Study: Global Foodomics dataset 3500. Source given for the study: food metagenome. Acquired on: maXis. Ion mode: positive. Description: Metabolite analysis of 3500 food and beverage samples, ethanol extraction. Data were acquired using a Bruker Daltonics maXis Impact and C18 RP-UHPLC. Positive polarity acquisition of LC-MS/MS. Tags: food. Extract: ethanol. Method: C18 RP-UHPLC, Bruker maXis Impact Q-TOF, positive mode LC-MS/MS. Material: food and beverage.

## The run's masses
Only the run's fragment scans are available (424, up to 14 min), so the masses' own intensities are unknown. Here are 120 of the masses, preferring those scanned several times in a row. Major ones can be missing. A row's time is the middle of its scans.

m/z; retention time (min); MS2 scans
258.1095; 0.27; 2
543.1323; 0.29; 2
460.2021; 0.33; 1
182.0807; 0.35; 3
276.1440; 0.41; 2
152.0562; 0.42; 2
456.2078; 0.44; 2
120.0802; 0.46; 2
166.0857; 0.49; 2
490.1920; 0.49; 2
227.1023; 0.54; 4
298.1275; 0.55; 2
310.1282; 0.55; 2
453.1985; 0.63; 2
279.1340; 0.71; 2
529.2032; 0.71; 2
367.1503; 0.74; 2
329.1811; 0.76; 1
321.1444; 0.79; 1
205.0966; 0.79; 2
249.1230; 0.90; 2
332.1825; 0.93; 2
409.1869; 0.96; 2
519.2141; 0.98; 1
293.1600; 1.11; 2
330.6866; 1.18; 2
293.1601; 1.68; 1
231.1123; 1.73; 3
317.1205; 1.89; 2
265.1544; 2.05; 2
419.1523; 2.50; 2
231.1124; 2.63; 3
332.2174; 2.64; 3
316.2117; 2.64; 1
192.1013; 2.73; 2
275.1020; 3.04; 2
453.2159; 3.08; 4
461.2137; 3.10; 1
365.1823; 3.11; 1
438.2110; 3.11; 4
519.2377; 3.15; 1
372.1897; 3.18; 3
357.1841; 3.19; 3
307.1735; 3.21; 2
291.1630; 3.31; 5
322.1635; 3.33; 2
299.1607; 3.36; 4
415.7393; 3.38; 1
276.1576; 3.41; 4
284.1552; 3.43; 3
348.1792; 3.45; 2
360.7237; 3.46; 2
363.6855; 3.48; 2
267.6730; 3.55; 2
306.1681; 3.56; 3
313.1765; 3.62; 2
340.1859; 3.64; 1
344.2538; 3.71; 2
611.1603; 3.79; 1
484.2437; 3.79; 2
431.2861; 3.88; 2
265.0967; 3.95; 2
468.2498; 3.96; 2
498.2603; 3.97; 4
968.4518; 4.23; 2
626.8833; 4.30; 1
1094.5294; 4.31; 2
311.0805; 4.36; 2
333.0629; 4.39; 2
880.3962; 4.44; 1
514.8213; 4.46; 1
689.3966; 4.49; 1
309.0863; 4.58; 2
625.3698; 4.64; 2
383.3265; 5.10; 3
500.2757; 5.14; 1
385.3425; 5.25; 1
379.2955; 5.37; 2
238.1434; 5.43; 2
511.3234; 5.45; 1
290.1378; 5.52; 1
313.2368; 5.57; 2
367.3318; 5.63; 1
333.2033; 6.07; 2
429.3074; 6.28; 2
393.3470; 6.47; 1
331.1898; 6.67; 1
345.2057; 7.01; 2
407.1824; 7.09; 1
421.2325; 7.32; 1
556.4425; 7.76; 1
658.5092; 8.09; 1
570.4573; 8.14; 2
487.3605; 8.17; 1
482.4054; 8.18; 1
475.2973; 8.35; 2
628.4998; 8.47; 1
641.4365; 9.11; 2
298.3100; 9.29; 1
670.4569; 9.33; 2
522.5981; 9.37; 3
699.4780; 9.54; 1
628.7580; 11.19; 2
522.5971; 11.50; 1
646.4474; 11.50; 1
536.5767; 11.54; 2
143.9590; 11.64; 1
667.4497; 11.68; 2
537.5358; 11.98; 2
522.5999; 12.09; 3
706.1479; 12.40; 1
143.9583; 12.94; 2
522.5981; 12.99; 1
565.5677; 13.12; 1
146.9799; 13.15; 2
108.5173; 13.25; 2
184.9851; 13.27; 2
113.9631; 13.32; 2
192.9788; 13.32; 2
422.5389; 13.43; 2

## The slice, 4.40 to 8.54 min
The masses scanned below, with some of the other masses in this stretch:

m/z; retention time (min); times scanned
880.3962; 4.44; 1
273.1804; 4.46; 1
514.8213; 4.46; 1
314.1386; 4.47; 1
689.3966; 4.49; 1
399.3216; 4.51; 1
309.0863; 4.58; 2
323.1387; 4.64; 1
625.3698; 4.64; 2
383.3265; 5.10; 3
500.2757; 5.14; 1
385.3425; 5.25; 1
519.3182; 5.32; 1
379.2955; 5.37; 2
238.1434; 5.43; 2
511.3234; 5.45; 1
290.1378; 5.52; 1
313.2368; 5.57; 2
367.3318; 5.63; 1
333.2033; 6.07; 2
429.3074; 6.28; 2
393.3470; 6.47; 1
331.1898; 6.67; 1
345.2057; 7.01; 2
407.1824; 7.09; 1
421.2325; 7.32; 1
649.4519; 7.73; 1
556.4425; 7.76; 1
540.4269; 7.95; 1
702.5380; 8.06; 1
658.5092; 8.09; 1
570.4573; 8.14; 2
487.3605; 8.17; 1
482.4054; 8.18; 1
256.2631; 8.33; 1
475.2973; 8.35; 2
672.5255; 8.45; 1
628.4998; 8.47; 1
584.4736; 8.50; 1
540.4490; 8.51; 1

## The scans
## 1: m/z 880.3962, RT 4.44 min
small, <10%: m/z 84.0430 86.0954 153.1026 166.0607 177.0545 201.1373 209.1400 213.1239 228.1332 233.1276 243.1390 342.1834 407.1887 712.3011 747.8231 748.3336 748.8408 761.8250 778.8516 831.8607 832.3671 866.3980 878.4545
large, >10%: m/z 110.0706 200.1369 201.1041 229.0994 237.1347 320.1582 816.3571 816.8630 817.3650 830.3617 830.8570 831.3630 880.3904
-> Fragments with one fitting formula: 153.1026 C8H13N2O+, 110.0706 C5H8N3+, 86.0954 C5H12N+. No confident formula. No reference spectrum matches.

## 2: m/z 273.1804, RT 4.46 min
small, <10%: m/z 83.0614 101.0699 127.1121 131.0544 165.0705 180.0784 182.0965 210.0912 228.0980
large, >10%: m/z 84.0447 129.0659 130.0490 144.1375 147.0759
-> C13H24N2O4, [M+H]+, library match (level 2). SMILES CCCCCCCC(=O)NC(CCC(N)=O)C(=O)O.
Peak assignments:
  m/z 84.0447 C4H6NO+ (loss of C9H19NO3)
  m/z 101.0699 C4H9N2O+ (loss of C9H16O3)
  m/z 127.1121 C8H15O+ (piece *C(=O)CCCCCCC)
  m/z 129.0659 C5H9N2O2+ (loss of C8H16O2)
  m/z 130.0490 C5H8NO3+ (piece *C(CCC(N)=O)C(=O)O)
  m/z 144.1375 C8H18NO+ (piece *NC(=O)CCCCCCC)
  m/z 147.0759 C5H11N2O3+ (piece *NC(CCC(N)=O)C(=O)O)

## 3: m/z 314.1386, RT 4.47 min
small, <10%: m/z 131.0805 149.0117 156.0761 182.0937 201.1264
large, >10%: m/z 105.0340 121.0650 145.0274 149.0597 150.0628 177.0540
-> Ion formula C18H20NO4+; adduct and structure open. Class: Phenols.
Peak assignments:
  m/z 105.0340 C7H5O+
  m/z 121.0650 C8H9O+ (loss of C10H11NO3)
  m/z 145.0274 C9H5O2+ (loss of C9H15NO2)
  m/z 149.0597 C9H9O2+ (loss of C9H11NO2)
  m/z 177.0540 C10H9O3+ (loss of C8H11NO)
  m/z 201.1264 C14H17O+ (loss of C4H3NO3)

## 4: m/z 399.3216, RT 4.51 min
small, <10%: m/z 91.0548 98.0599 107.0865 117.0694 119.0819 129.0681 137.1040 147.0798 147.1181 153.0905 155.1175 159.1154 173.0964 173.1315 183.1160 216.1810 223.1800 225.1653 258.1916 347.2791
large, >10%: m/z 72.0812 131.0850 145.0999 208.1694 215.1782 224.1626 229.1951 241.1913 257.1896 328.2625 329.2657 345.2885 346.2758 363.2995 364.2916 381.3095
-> Ion C22H43N2O4+, likely [M+H]+ of C22H42N2O4; structure open.
Peak assignments:
  m/z 72.0812 C4H10N+
  m/z 91.0548 C7H7+
  m/z 98.0599 C5H8NO+
  m/z 117.0694 C9H9+
  m/z 119.0819 C4H11N2O2+
  m/z 131.0850 C10H11+
  m/z 145.0999 C11H13+
  m/z 147.0798 C10H11O+
  m/z 153.0905 C9H13O2+
  m/z 155.1175 C8H15N2O+
  m/z 159.1154 C12H15+
  m/z 173.0964 C12H13O+
  m/z 173.1315 C13H17+
  m/z 183.1160 C14H15+
  m/z 208.1694 C13H22NO+ (loss of C9H21NO3)
  m/z 215.1782 C16H23+
  m/z 223.1800 C13H23N2O+ (loss of C9H20O3)
  m/z 224.1626 C13H22NO2+ (loss of C9H21NO2)
  m/z 241.1913 C13H25N2O2+ (loss of C9H18O2)
  m/z 328.2625 C22H34NO+
  m/z 345.2885 C22H37N2O+ (loss of 3 H2O)
  m/z 363.2995 C22H39N2O2+ (loss of 2 H2O)
  m/z 381.3095 C22H41N2O3+ (loss of H2O)

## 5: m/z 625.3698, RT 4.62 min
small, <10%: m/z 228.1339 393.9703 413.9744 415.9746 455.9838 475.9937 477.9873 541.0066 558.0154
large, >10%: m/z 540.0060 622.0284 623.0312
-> Ion formula probably C33H49N6O6+. Another ion of the same compound would help confirm this. Much of the strong signal is not assigned to this ion.

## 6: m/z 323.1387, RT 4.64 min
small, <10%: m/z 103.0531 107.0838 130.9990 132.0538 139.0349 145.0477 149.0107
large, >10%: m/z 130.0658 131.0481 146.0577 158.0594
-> Tentatively O=C(C=Cc1ccccc1)NCCC1(O)C(=O)Nc2ccccc21 (C19H18N2O3, [M+H]+).
Candidates for C19H18N2O3 [M+H]+, with the chance of each:
  O=C(C=Cc1ccccc1)NCCC1(O)C(=O)Nc2ccccc21: 0.67
  not listed: 0.33
Peak assignments:
  m/z 103.0531 C8H7+
  m/z 131.0481 C9H7O+ (loss of C10H12N2O2)
  m/z 158.0594 C10H8NO+ (loss of C9H11NO2)

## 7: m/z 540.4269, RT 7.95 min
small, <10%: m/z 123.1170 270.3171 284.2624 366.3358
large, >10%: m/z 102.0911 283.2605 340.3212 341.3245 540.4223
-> Ion C31H58NO6+, likely [M+H]+ of C31H57NO6; structure open. Class: Fatty Acyls.
Candidates for C31H57NO6 [M+H]+, with the chance of each:
  CCCCCCCCCCCCCCCC(=O)OCCN1C(C)(C)CC(OC(=O)CCC(=O)O)CC1(C)C (in silico): 0.23
  not listed: 0.77
Peak assignments:
  m/z 102.0911 C5H12NO+
  m/z 123.1170 C9H15+
  m/z 283.2605 C18H35O2+
  m/z 340.3212 C21H42NO2+
  m/z 366.3358 C23H44NO2+ (loss of C8H14O4)
  m/z 540.4223 C31H58NO6+ precursor

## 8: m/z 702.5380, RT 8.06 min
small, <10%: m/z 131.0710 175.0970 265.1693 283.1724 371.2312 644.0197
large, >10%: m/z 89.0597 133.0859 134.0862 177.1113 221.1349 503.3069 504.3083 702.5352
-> Ion formula probably C35H76NO12+.
Candidates for C35H72O12 [M+NH4]+, with the chance of each:
  CCCCCCCCCCCCCOCCOCCOCCOCCOCCOCCOCCOCCOCCOCCOCCO: 0.26
  CCCCCCCCCCCC(C)OCCOCCOCCOCCOCCOCCOCCOCCOCCOCCOCCO (in silico): 0.04
  not listed: 0.70
Peak assignments:
  m/z 89.0597 C4H9O2+
  m/z 133.0859 C6H13O3+
  m/z 177.1113 C8H17O4+
  m/z 283.1724 C12H27O7+
  m/z 503.3069 C22H47O12+ (loss of C13H29N)
  m/z 702.5352 C35H76NO12+ precursor

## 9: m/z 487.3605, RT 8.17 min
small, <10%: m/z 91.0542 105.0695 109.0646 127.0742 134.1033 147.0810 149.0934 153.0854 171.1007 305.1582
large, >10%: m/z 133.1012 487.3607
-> Ion C25H52NaO7+, likely [M+Na]+ of C25H52O7; structure open. Another ion of the same compound would help confirm this.
Peak assignments:
  m/z 91.0542 C7H7+
  m/z 105.0695 C8H9+
  m/z 109.0646 C7H9O+
  m/z 127.0742 C7H11O2+
  m/z 133.1012 C10H13+
  m/z 171.1007 C9H15O3+
  m/z 487.3607 C25H52NaO7+ precursor

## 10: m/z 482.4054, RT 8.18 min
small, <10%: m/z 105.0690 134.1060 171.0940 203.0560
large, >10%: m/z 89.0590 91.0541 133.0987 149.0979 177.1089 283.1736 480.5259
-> Comes out with scan 9, and the two masses fit one molecule, C25H52O7, as [M+Na]+ there and [M+NH4]+ here. The ion is then C25H56NO7+.

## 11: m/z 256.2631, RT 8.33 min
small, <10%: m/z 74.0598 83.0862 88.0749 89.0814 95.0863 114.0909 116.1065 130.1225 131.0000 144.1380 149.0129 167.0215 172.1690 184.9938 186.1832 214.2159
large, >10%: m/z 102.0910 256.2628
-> Likely Palmitamide, CCCCCCCCCCCCCCCC(N)=O or a close isomer (C16H33NO, [M+H]+). Class: Fatty Acyls.
Peak assignments:
  m/z 74.0598 C3H8NO+ (loss of C13H26)
  m/z 83.0862 C6H11+ (loss of C10H23NO)
  m/z 88.0749 C4H10NO+ (loss of C12H24)
  m/z 102.0910 C5H12NO+ (loss of C11H22)
  m/z 114.0909 C6H12NO+ (loss of C10H22)
  m/z 116.1065 C6H14NO+ (loss of C10H20)
  m/z 130.1225 C7H16NO+ (loss of C9H18)
  m/z 144.1380 C8H18NO+ (loss of C8H16)
  m/z 172.1690 C10H22NO+ (loss of C6H12)
  m/z 214.2159 C13H28NO+ (loss of C3H6)
  m/z 256.2628 C16H34NO+ precursor

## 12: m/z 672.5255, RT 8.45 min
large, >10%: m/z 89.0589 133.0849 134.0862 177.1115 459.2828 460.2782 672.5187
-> Ion C34H74NO11+, likely [M+NH4]+ of C34H70O11; structure open. Class: Organooxygen compounds.
Candidates for C34H70O11 [M+NH4]+, with the chance of each:
  CCCCCCCCCCCCCCOCCOCCOCCOCCOCCOCCOCCOCCOCCOCCO: 0.28
  CCCCCCCCCCCCC(C)OCCOCCOCCOCCOCCOCCOCCOCCOCCOCCO (in silico): 0.05
  not listed: 0.67
Peak assignments:
  m/z 89.0589 C4H9O2+
  m/z 133.0849 C6H13O3+
  m/z 177.1115 C8H17O4+
  m/z 672.5187 C34H74NO11+ precursor

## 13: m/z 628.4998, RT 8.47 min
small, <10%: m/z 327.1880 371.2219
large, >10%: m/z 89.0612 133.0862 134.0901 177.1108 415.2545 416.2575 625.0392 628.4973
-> Ion C32H70NO10+, likely [M+NH4]+ of C32H66O10; structure open.
Candidates for C32H66O10 [M+NH4]+, with the chance of each:
  CCCCCCCCCCCCCCOCCOCCOCCOCCOCCOCCOCCOCCOCCO: 0.29
  CCCCCCCCCCCCC(C)OCCOCCOCCOCCOCCOCCOCCOCCOCCO (in silico): 0.04
  not listed: 0.67
Peak assignments:
  m/z 133.0862 C6H13O3+
  m/z 177.1108 C8H17O4+
  m/z 415.2545 C18H39O10+
  m/z 628.4973 C32H70NO10+ precursor

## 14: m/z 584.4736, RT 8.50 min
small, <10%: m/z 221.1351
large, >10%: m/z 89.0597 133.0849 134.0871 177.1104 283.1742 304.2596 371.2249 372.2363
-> Tentatively CCCCCCCCCCCCCCOCCOCCOCCOCCOCCOCCOCCOCCO or a related isomer (C30H62O9, [M+NH4]+).
Peak assignments:
  m/z 89.0597 C4H9O2+
  m/z 133.0849 C6H13O3+
  m/z 283.1742 C12H27O7+
  m/z 371.2249 C16H35O9+

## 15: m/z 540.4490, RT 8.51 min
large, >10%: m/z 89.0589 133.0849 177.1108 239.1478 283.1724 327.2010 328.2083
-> Tentatively CCCCCCCCCCCCCCOCCOCCOCCOCCOCCOCCOCCO or a related isomer (C28H58O8, [M+NH4]+). Class: Organooxygen compounds.
Peak assignments:
  m/z 239.1478 C10H23O6+
  m/z 283.1724 C12H27O7+
  m/z 327.2010 C14H31O8+

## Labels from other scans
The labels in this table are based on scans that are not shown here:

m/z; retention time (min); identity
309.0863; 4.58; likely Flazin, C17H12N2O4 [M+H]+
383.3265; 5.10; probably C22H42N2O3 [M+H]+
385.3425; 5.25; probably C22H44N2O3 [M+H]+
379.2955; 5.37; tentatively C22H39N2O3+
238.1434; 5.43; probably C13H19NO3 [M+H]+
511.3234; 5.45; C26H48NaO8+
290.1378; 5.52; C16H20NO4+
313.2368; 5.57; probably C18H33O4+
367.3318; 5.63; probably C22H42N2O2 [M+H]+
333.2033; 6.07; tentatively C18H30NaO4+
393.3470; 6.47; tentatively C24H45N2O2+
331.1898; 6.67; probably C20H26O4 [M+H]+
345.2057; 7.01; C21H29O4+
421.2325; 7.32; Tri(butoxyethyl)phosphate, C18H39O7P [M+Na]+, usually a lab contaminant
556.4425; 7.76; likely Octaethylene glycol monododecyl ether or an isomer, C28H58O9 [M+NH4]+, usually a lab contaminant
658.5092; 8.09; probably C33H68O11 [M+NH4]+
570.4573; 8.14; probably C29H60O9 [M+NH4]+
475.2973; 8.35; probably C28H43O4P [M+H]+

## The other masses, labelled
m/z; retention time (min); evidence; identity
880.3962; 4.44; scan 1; unknown
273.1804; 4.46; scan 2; putatively CCCCCCCC(=O)NC(CCC(N)=O)C(=O)O, C13H24N2O4 [M+H]+
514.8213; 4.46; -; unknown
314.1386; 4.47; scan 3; C18H20NO4+
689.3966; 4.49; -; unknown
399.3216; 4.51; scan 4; probably C22H42N2O4 [M+H]+
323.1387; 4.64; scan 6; tentatively O=C(C=Cc1ccccc1)NCCC1(O)C(=O)Nc2ccccc21, C19H18N2O3 [M+H]+
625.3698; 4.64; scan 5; tentatively C33H49N6O6+ (the spectrum may be mixed)
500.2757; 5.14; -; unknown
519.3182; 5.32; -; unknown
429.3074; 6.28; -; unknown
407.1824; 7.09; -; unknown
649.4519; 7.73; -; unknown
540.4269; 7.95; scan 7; probably C31H57NO6 [M+H]+
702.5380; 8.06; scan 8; tentatively C35H76NO12+
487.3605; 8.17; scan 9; probably C25H52O7 [M+Na]+
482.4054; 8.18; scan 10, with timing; probably [M+NH4]+ of the molecule that gives 487.3605 (C25H52O7)
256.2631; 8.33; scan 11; likely Palmitamide or an isomer, C16H33NO [M+H]+, usually a lab contaminant
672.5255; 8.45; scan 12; probably C34H70O11 [M+NH4]+
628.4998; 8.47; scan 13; probably C32H66O10 [M+NH4]+
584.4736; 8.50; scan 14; tentatively CCCCCCCCCCCCCCOCCOCCOCCOCCOCCOCCOCCOCCO or an isomer, C30H62O9 [M+NH4]+, usually a lab contaminant
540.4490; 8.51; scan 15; tentatively CCCCCCCCCCCCCCOCCOCCOCCOCCOCCOCCOCCO or an isomer, C28H58O8 [M+NH4]+, usually a lab contaminant

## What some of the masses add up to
- At 8.17 min, 2 masses probably come from one molecule, C25H52O7: 487.3605 [M+Na]+ and 482.4054 [M+NH4]+.